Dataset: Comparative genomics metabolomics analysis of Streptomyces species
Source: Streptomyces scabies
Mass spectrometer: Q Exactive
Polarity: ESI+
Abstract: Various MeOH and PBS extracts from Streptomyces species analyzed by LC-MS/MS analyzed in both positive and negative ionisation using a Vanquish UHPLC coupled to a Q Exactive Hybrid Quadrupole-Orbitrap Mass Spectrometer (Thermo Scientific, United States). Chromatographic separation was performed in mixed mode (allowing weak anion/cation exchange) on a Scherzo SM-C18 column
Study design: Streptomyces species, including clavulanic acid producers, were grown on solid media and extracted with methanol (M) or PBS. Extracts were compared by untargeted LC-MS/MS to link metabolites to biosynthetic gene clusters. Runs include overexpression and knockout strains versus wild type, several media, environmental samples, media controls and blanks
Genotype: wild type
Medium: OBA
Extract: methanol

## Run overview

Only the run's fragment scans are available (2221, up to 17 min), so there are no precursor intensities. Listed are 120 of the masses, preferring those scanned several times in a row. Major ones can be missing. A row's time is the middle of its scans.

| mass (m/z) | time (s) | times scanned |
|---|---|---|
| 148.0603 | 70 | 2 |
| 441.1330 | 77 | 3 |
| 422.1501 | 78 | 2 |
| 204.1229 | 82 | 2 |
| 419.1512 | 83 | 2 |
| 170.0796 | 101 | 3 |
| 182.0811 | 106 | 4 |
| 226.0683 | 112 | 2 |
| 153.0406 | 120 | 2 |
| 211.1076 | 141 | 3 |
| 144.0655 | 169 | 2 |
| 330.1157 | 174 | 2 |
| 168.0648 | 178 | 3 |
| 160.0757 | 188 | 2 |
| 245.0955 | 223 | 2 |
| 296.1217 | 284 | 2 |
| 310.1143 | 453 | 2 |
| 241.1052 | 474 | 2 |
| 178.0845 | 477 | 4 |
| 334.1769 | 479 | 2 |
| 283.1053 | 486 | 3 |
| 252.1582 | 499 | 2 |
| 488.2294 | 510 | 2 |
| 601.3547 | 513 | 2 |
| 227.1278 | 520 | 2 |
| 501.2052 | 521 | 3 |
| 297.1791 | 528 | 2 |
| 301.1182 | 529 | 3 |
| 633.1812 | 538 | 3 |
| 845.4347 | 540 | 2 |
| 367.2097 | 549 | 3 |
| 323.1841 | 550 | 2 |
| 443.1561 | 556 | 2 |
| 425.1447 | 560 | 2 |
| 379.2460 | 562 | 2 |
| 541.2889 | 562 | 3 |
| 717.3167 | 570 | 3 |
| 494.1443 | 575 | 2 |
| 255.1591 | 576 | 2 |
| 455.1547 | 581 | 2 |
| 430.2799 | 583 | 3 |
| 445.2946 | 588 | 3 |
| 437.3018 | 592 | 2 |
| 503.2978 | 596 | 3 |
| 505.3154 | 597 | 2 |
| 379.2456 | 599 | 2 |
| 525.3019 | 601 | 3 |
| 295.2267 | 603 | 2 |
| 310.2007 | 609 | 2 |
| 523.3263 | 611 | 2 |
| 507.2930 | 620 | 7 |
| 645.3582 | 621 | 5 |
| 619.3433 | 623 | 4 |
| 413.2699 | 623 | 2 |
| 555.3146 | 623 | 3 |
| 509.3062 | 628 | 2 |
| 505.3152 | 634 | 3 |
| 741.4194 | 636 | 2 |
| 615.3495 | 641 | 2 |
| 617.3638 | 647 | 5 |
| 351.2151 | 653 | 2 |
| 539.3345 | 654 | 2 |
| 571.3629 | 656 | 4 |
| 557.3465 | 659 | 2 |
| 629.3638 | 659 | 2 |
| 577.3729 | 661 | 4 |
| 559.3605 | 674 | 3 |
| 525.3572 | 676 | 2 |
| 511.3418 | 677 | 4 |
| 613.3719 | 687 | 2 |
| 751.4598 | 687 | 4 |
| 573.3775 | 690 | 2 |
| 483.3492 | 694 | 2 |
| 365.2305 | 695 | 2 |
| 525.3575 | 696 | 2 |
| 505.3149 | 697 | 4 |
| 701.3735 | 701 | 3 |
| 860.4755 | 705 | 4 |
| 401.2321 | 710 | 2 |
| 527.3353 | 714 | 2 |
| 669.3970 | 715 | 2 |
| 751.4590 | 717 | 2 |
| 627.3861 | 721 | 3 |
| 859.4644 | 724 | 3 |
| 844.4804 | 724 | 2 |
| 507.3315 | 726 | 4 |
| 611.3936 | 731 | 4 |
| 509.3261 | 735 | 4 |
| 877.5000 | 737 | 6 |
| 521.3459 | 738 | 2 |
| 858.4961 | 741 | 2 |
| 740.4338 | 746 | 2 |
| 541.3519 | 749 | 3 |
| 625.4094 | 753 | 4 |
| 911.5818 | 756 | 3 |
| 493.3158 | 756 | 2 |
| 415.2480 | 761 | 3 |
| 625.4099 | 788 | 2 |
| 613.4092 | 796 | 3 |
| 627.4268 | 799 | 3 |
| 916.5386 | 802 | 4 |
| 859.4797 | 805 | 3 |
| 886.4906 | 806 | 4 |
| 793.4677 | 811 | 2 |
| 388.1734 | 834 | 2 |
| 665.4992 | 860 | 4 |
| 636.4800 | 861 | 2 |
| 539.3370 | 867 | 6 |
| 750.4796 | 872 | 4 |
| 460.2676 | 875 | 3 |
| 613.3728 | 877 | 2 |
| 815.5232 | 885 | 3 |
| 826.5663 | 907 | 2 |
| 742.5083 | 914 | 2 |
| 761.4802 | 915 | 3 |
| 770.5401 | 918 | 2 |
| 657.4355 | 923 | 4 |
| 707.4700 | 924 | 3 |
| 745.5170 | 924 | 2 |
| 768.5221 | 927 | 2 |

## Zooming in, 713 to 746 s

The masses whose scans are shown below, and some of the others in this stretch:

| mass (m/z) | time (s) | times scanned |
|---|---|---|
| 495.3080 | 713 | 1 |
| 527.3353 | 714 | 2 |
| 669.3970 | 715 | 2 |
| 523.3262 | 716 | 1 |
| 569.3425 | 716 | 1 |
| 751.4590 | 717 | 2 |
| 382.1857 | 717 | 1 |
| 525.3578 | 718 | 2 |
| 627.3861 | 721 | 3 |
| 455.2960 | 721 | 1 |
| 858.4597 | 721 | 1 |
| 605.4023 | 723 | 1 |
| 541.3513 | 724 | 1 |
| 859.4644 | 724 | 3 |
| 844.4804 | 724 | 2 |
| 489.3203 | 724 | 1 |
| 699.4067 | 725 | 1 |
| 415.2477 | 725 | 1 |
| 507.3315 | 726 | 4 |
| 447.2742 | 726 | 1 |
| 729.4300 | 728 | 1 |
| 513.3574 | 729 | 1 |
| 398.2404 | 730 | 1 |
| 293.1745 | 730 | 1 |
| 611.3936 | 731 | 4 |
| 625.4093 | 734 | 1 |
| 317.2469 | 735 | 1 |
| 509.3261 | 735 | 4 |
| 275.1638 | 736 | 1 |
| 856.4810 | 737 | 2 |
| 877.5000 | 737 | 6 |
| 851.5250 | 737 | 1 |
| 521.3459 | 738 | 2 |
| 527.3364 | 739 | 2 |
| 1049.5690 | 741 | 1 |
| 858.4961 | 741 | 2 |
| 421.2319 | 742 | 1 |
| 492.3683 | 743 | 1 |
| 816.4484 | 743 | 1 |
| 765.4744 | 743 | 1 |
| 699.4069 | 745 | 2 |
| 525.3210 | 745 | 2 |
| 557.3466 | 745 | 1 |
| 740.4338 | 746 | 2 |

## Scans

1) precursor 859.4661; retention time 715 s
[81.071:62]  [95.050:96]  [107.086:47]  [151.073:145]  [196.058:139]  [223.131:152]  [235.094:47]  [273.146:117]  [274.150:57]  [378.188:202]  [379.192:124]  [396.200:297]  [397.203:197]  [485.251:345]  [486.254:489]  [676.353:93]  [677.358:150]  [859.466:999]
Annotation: Small ions: 107.086 C8H11+, 95.050 C6H7O+.

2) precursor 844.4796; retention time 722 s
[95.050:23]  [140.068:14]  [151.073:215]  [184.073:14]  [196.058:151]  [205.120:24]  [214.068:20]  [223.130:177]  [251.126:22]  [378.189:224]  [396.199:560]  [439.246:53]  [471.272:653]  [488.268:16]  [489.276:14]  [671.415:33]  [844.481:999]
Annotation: Ion C44H71NNaO13+, likely [M+Na]+ of C44H71NO13; structure open. Confidence 0.99. Likely class: Macrolides and analogues.
Fragment ions: 151.073 C7H12NaO2+; 196.058 C7H11NNaO4+; 223.130 C11H20NaO3+; 378.189 C18H29NNaO6+; 396.199 C18H31NNaO7+; 439.246 C25H36NaO5+; 471.272 C26H40NaO6+; 844.481 precursor

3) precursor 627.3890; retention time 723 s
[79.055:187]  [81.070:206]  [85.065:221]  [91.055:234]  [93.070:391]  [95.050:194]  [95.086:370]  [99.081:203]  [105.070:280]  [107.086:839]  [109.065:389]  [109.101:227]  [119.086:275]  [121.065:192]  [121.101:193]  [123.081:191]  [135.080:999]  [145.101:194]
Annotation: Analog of carbenoxolone (CC1(C(=O)O)CCC2(C)CCC3(C)C(=CC(=O)C4C5(C)CCC(OC(=O)CCC(=O)O)C(C)(C)C5CCC43C)C2C1); mass difference +56.0262, +C3H4O. Formula C37H54O8, [M+H]+. The scaffold is a hypothesis.
Fragment ions: 79.055 C6H7+; 81.070 C6H9+; 91.055 C7H7+; 93.070 C7H9+; 95.050 C6H7O+; 95.086 C7H11+; 105.070 C8H9+; 107.086 C8H11+; 109.065 C7H9O+; 109.101 C8H13+; 119.086 C9H11+; 121.065 C8H9O+; 121.101 C9H13+; 123.081 C8H11O+; 135.080 C9H11O+; 145.101 C11H13+

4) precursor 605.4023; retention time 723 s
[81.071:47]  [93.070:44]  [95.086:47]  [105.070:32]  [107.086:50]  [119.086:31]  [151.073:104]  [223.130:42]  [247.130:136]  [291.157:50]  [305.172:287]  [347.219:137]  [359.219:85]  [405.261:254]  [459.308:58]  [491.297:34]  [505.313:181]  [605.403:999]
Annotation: Ion C33H58NaO8+, likely [M+Na]+ of C33H58O8; structure open. This scan alone may not settle the call. Confidence 0.88.
Fragment ions: 81.071 C6H9+; 93.070 C7H9+; 95.086 C7H11+; 105.070 C8H9+; 107.086 C8H11+; 119.086 C9H11+; 151.073 C7H12NaO2+; 223.130 C11H20NaO3+; 247.130 C13H20NaO3+; 291.157 C15H24NaO4+; 305.172 C16H26NaO4+; 347.219 C19H32NaO4+; 359.219 C20H32NaO4+; 405.261 C22H38NaO5+; 459.308 C26H44NaO5+; 505.313 C27H46NaO7+; 605.403 precursor

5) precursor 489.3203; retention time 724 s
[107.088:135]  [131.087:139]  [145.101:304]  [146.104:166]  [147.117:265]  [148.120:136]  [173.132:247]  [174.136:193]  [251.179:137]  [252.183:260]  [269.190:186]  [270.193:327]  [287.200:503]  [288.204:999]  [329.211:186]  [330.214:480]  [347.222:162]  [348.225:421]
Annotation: Tentative composition C29H45O6+. This ion alone may not settle the call. Some main peaks are unassigned, so the spectrum may be mixed.

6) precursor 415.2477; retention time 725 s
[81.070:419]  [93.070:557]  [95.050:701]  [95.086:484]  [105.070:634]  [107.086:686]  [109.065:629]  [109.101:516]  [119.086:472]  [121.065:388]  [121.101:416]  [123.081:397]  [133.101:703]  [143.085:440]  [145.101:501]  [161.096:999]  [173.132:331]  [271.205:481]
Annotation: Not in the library, but it fragments like Atranone B (COC1=C(C(C)C)C2CC=C(C)C3OC(C)(O)C4C(=O)OC(=C(C)CCC2(C)OC1=O)C34) offset by -31.9898 = -O2. Formula C25H34O5, [M+H]+. The formula is firmer than the structure.
Fragment ions: 81.070 C6H9+; 93.070 C7H9+; 95.050 C6H7O+; 95.086 C7H11+; 105.070 C8H9+; 107.086 C8H11+; 109.065 C7H9O+; 109.101 C8H13+; 119.086 C9H11+; 121.065 C8H9O+; 121.101 C9H13+; 123.081 C8H11O+; 133.101 C10H13+; 143.085 C11H11+; 145.101 C11H13+; 161.096 C11H13O+

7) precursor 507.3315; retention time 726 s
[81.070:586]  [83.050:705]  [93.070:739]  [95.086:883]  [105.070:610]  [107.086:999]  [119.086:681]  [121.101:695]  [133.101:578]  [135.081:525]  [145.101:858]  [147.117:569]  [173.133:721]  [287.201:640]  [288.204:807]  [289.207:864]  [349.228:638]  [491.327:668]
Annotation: Ion formula C29H47O7+; adduct and structure open. Confidence 0.97.
Fragment ions: 81.070 C6H9+; 83.050 C5H7O+; 93.070 C7H9+; 95.086 C7H11+; 105.070 C8H9+; 107.086 C8H11+; 119.086 C9H11+; 121.101 C9H13+; 133.101 C10H13+; 135.081 C9H11O+; 145.101 C11H13+; 147.117 C11H15+; 173.133 C13H17+; 287.201 C19H27O2+

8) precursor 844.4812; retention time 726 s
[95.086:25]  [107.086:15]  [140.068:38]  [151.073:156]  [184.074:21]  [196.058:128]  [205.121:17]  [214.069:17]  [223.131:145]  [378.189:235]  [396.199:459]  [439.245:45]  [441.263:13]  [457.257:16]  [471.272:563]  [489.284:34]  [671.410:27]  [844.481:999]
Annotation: Ion C44H71NNaO13+, likely [M+Na]+ of C44H71NO13; structure open. Confidence 0.98. Likely class: Macrolides and analogues.
Fragment ions: 95.086 C7H11+; 140.068 C5H11NNaO2+; 151.073 C7H12NaO2+; 196.058 C7H11NNaO4+; 223.131 C11H20NaO3+; 378.189 C18H29NNaO6+; 396.199 C18H31NNaO7+; 439.245 C25H36NaO5+; 471.272 C26H40NaO6+; 844.481 precursor

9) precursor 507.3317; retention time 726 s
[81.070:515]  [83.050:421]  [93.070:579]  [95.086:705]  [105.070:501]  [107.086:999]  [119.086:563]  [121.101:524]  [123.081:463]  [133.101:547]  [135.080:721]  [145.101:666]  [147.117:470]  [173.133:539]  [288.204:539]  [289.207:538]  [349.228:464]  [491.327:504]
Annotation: Ion formula C29H47O7+; adduct and structure open. Confidence 0.97.
Fragment ions: 81.070 C6H9+; 83.050 C5H7O+; 93.070 C7H9+; 95.086 C7H11+; 105.070 C8H9+; 107.086 C8H11+; 119.086 C9H11+; 121.101 C9H13+; 123.081 C8H11O+; 133.101 C10H13+; 135.080 C9H11O+; 145.101 C11H13+; 147.117 C11H15+; 173.133 C13H17+

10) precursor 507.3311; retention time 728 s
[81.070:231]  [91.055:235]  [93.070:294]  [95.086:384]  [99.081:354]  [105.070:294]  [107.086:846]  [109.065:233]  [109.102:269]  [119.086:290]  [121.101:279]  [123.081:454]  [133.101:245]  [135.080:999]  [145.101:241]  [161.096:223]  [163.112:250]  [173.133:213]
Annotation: Ion formula C29H47O7+; adduct and structure open. Confidence 0.97.
Fragment ions: 81.070 C6H9+; 91.055 C7H7+; 93.070 C7H9+; 95.086 C7H11+; 99.081 C6H11O+; 105.070 C8H9+; 107.086 C8H11+; 109.065 C7H9O+; 109.102 C8H13+; 119.086 C9H11+; 121.101 C9H13+; 123.081 C8H11O+; 133.101 C10H13+; 135.080 C9H11O+; 145.101 C11H13+; 161.096 C11H13O+; 163.112 C11H15O+; 173.133 C13H17+

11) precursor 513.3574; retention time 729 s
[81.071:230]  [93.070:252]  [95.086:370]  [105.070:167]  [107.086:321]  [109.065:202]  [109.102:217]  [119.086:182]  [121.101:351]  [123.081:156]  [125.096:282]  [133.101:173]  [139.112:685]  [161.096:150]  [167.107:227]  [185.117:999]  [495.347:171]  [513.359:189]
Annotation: Ion formula C32H49O5+; adduct and structure open. Confidence 0.99. Likely class: Prenol lipids.
Fragment ions: 81.071 C6H9+; 93.070 C7H9+; 95.086 C7H11+; 105.070 C8H9+; 107.086 C8H11+; 109.065 C7H9O+; 109.102 C8H13+; 119.086 C9H11+; 121.101 C9H13+; 123.081 C8H11O+; 125.096 C8H13O+; 133.101 C10H13+; 139.112 C9H15O+; 161.096 C11H13O+; 167.107 C10H15O2+; 185.117 C10H17O3+; 495.347 C32H47O4+; 513.359 precursor

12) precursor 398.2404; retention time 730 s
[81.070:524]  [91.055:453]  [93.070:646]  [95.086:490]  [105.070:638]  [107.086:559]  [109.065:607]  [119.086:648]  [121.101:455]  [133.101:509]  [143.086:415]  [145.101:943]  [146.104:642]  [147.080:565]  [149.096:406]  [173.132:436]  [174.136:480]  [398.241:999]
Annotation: Small ions: 173.132 C13H17+, 149.096 C10H13O+, 147.080 C10H11O+, 145.101 C11H13+, 143.086 C11H11+, 133.101 C10H13+, 121.101 C9H13+, 119.086 C9H11+, 109.065 C7H9O+, 107.086 C8H11+, 105.070 C8H9+, 95.086 C7H11+, 93.070 C7H9+, 91.055 C7H7+, 81.070 C6H9+.

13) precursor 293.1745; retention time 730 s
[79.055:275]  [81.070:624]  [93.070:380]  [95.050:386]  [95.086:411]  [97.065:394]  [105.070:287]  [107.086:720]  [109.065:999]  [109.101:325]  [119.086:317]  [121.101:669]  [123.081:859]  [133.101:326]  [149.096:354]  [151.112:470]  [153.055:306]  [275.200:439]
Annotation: Ion formula C17H25O4+; adduct and structure open. Confidence 0.99.
Fragment ions: 79.055 C6H7+; 81.070 C6H9+; 93.070 C7H9+; 95.050 C6H7O+; 95.086 C7H11+; 97.065 C6H9O+; 105.070 C8H9+; 107.086 C8H11+; 109.065 C7H9O+; 109.101 C8H13+; 119.086 C9H11+; 121.101 C9H13+; 123.081 C8H11O+; 133.101 C10H13+; 149.096 C10H13O+; 151.112 C10H15O+; 153.055 C8H9O3+

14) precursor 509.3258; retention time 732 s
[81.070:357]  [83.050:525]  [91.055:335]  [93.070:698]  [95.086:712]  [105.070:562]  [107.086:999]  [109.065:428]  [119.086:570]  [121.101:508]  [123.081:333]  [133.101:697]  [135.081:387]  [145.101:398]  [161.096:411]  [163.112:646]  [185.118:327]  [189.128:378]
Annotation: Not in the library, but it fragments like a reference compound (C#CCOC(=O)C1(C)CCC2(C)CCC3(C)C(=C2C1)CC(=O)C1C2(C)CCC(OC(C)=O)C(C)(C)C2CCC13C) offset by -42.0470 = -C3H6. That gives C32H44O5 ([M+H]+). The scaffold is a hypothesis.
Fragment ions: 81.070 C6H9+; 83.050 C5H7O+; 91.055 C7H7+; 93.070 C7H9+; 95.086 C7H11+; 105.070 C8H9+; 107.086 C8H11+; 109.065 C7H9O+; 119.086 C9H11+; 121.101 C9H13+; 123.081 C8H11O+; 133.101 C10H13+; 135.081 C9H11O+; 145.101 C11H13+; 161.096 C11H13O+

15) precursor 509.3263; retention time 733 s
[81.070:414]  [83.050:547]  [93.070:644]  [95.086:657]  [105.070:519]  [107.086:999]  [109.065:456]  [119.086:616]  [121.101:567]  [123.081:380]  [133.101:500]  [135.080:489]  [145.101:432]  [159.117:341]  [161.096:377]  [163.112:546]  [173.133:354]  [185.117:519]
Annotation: Tentative composition C32H45O5+. Confidence 0.79.
Fragment ions: 81.070 C6H9+; 83.050 C5H7O+; 93.070 C7H9+; 95.086 C7H11+; 105.070 C8H9+; 107.086 C8H11+; 109.065 C7H9O+; 119.086 C9H11+; 121.101 C9H13+; 123.081 C8H11O+; 133.101 C10H13+; 135.080 C9H11O+; 145.101 C11H13+; 159.117 C12H15+; 161.096 C11H13O+; 163.112 C11H15O+; 173.133 C13H17+; 185.117 C10H17O3+

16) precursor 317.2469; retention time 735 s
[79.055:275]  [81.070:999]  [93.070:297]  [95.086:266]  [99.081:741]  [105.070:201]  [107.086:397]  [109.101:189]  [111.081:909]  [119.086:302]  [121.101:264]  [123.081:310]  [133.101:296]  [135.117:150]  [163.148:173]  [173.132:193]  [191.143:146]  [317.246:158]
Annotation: Ion C21H33O2+, likely [M+H]+ of C21H32O2; structure open. Confidence 0.85.
Fragment ions: 79.055 C6H7+; 81.070 C6H9+; 93.070 C7H9+; 95.086 C7H11+; 99.081 C6H11O+; 105.070 C8H9+; 107.086 C8H11+; 109.101 C8H13+; 111.081 C7H11O+; 119.086 C9H11+; 121.101 C9H13+; 123.081 C8H11O+; 133.101 C10H13+; 135.117 C10H15+; 163.148 C12H19+; 173.132 C13H17+; 191.143 C13H19O+; 317.246 precursor

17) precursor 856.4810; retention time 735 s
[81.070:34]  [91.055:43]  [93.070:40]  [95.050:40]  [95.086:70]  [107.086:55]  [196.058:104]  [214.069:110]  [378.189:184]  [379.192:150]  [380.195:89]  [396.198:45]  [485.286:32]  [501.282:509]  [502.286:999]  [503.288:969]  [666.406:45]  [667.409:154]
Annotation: Tentative composition C45H71NNaO13+. Confidence 0.64.
Fragment ions: 91.055 C7H7+; 95.086 C7H11+; 107.086 C8H11+; 196.058 C7H11NNaO4+; 214.069 C7H13NNaO5+; 378.189 C18H29NNaO6+; 379.192 C24H27O4+; 501.282 C27H42NaO7+; 502.286 C21H44NO12+; 503.288 C28H41NO7+•
Structure candidates for C45H71NO13 [M+Na]+, most likely first: 0.07 CC=CC1OC(O)(C(C)C(O)C(C)C2OC(=O)C(OC)=CC(C)=CC(C)C(O)C(CC)C=C(C)CC(C)=CC=CC2O)CC(OC2CC(O)C(OC(N)=O)C(C)O2)C1C (in silico); 0.05 CC=CC1OC(O)(C(C)C(O)C(C)C2OC(=O)C(OC)=CC(C)=CC(C)C(O)C(C)C=C(C)CC(C)=CC=CC2OC)CC(OC2CC(O)C(OC(N)=O)C(C)O2)C1C (in silico); 0.88 not listed

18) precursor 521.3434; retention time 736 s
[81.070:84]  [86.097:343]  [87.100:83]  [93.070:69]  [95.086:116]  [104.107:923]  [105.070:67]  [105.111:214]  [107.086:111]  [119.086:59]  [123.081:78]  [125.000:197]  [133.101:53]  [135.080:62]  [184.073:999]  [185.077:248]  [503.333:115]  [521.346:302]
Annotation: Tentatively the lipid LPC 18:2 (C26H50NO7P, [M+H]+). What was isolated is the M+1 isotope of that ion. Confidence 0.63.

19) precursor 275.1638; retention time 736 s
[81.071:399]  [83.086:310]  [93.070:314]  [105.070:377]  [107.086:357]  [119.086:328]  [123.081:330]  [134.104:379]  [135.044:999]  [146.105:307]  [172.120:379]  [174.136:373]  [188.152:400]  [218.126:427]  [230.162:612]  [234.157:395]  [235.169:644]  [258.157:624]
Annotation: Tentative composition C17H23O3+. Some main peaks are unassigned, so the spectrum may be mixed.

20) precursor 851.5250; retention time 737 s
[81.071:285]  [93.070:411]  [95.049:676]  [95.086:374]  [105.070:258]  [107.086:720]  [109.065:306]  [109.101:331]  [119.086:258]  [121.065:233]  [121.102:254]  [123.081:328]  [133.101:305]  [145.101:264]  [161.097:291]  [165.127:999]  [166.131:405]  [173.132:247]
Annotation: Small ions: 165.127 C11H17O+, 145.101 C11H13+, 133.101 C10H13+, 123.081 C8H11O+, 121.102 C9H13+, 121.065 C8H9O+, 119.086 C9H11+, 109.101 C8H13+, 109.065 C7H9O+, 107.086 C8H11+, 105.070 C8H9+, 95.086 C7H11+, 95.049 C6H7O+, 93.070 C7H9+.

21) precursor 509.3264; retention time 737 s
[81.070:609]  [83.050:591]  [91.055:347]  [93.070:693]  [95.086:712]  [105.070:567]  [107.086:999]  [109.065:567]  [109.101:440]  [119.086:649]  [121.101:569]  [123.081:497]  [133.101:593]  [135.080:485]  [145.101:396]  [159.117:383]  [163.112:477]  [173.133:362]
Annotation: Tentative composition C32H45O5+. Confidence 0.79.
Fragment ions: 81.070 C6H9+; 83.050 C5H7O+; 91.055 C7H7+; 93.070 C7H9+; 95.086 C7H11+; 105.070 C8H9+; 107.086 C8H11+; 109.065 C7H9O+; 109.101 C8H13+; 119.086 C9H11+; 121.101 C9H13+; 123.081 C8H11O+; 133.101 C10H13+; 135.080 C9H11O+; 145.101 C11H13+; 159.117 C12H15+; 163.112 C11H15O+; 173.133 C13H17+

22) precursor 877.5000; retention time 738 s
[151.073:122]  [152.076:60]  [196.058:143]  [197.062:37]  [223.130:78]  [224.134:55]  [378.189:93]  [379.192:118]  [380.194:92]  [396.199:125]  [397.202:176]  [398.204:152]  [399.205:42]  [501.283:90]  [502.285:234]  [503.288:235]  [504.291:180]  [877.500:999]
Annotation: Unassigned.

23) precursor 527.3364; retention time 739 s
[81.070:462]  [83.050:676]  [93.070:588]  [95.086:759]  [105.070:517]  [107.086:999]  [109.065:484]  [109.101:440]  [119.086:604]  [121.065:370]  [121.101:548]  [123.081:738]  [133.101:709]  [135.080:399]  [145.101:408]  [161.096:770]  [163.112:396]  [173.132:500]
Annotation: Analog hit: a known compound | COC(=O)C1(C)CCC2(C)CCC3(C)C(=C2C1)CC(=O)C1C2(C)CCC(=O)C(C)(C)C2CCC13C | [M+H]+ | delta +43.9898 | +CO2. Ion C32H47O6+, neutral C32H46O6. The scaffold is a hypothesis.
Fragment ions: 81.070 C6H9+; 83.050 C5H7O+; 93.070 C7H9+; 95.086 C7H11+; 105.070 C8H9+; 107.086 C8H11+; 109.065 C7H9O+; 109.101 C8H13+; 119.086 C9H11+; 121.065 C8H9O+; 121.101 C9H13+; 123.081 C8H11O+; 133.101 C10H13+; 135.080 C9H11O+; 145.101 C11H13+; 161.096 C11H13O+; 163.112 C11H15O+; 173.132 C13H17+

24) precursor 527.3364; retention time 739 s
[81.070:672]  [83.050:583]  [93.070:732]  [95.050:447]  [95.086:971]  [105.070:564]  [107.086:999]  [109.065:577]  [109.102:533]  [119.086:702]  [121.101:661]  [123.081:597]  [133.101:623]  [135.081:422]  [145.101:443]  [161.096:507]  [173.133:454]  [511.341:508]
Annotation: Tentative composition C32H47O6+. Confidence 0.82.
Fragment ions: 81.070 C6H9+; 83.050 C5H7O+; 93.070 C7H9+; 95.050 C6H7O+; 95.086 C7H11+; 105.070 C8H9+; 107.086 C8H11+; 109.065 C7H9O+; 109.102 C8H13+; 119.086 C9H11+; 121.101 C9H13+; 123.081 C8H11O+; 133.101 C10H13+; 135.081 C9H11O+; 145.101 C11H13+; 161.096 C11H13O+; 173.133 C13H17+

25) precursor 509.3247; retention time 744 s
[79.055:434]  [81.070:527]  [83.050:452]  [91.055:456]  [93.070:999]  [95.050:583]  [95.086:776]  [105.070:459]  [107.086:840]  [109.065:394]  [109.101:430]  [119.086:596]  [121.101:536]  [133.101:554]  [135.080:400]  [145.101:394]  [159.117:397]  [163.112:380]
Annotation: Comes out with scan 23, and together they fit one molecule, C32H46O6, as [M+H]+ there and [M+H-H2O]+ here. That would make the ion C32H45O5+.
Fragment ions: 79.055 C6H7+; 81.070 C6H9+; 83.050 C5H7O+; 91.055 C7H7+; 93.070 C7H9+; 95.086 C7H11+; 105.070 C8H9+; 107.086 C8H11+; 109.065 C7H9O+; 109.101 C8H13+; 119.086 C9H11+; 121.101 C9H13+; 133.101 C10H13+; 135.080 C9H11O+; 145.101 C11H13+; 159.117 C12H15+

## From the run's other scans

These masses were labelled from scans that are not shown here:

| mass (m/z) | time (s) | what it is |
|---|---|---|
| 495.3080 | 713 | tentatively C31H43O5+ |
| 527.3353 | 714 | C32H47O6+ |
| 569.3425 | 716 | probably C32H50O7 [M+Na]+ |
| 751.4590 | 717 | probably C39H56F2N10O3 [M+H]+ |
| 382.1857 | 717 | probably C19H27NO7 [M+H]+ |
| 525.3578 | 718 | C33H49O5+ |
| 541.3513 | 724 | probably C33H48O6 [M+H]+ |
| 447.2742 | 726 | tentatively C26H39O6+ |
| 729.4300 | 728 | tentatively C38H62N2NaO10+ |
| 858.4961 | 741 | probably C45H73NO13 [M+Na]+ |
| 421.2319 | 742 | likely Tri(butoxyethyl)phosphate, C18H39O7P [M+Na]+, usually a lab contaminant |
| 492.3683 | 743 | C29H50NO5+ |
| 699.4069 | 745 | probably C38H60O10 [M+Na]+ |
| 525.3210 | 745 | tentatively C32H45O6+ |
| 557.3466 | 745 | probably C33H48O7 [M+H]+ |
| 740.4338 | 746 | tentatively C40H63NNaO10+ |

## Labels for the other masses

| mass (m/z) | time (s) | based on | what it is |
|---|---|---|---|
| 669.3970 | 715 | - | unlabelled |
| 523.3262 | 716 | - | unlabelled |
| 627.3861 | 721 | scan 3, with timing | probably C37H54O8 [M+H]+, though it may just be [M+2Na-H]+ of the molecule that gives 605.4023 (C33H58O8) |
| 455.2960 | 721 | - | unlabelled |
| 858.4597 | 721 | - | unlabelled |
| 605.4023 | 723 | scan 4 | probably C33H58O8 [M+Na]+ |
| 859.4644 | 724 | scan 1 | unlabelled |
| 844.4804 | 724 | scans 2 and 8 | probably C44H71NO13 [M+Na]+ |
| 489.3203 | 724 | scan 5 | tentatively C29H45O6+ (the spectrum may be mixed) |
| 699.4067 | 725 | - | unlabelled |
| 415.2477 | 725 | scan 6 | probably C25H34O5 [M+H]+ |
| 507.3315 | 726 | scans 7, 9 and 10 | C29H47O7+ |
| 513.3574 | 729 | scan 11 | C32H49O5+ |
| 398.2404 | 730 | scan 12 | unlabelled |
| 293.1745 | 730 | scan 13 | C17H25O4+ |
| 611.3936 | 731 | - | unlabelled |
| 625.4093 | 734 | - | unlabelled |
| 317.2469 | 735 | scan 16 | probably C21H32O2 [M+H]+ |
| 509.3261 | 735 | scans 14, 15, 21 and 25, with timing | probably [M+H-H2O]+ of the molecule that gives 527.3364 (C32H46O6) |
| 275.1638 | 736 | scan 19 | tentatively C17H23O3+ (the spectrum may be mixed) |
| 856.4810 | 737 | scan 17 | tentatively C45H71NNaO13+ |
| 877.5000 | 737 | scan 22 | unlabelled |
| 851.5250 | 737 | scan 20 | unlabelled |
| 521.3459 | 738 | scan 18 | perhaps an isotope peak of C26H51NO7P+ |
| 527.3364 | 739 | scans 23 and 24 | probably C32H46O6 [M+H]+ |
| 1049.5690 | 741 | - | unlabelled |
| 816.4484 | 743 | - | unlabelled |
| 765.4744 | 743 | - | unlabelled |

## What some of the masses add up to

- At 739 s, 2 masses probably come from one molecule, C32H46O6: 527.3364 [M+H]+ and 509.3261 [M+H-H2O]+.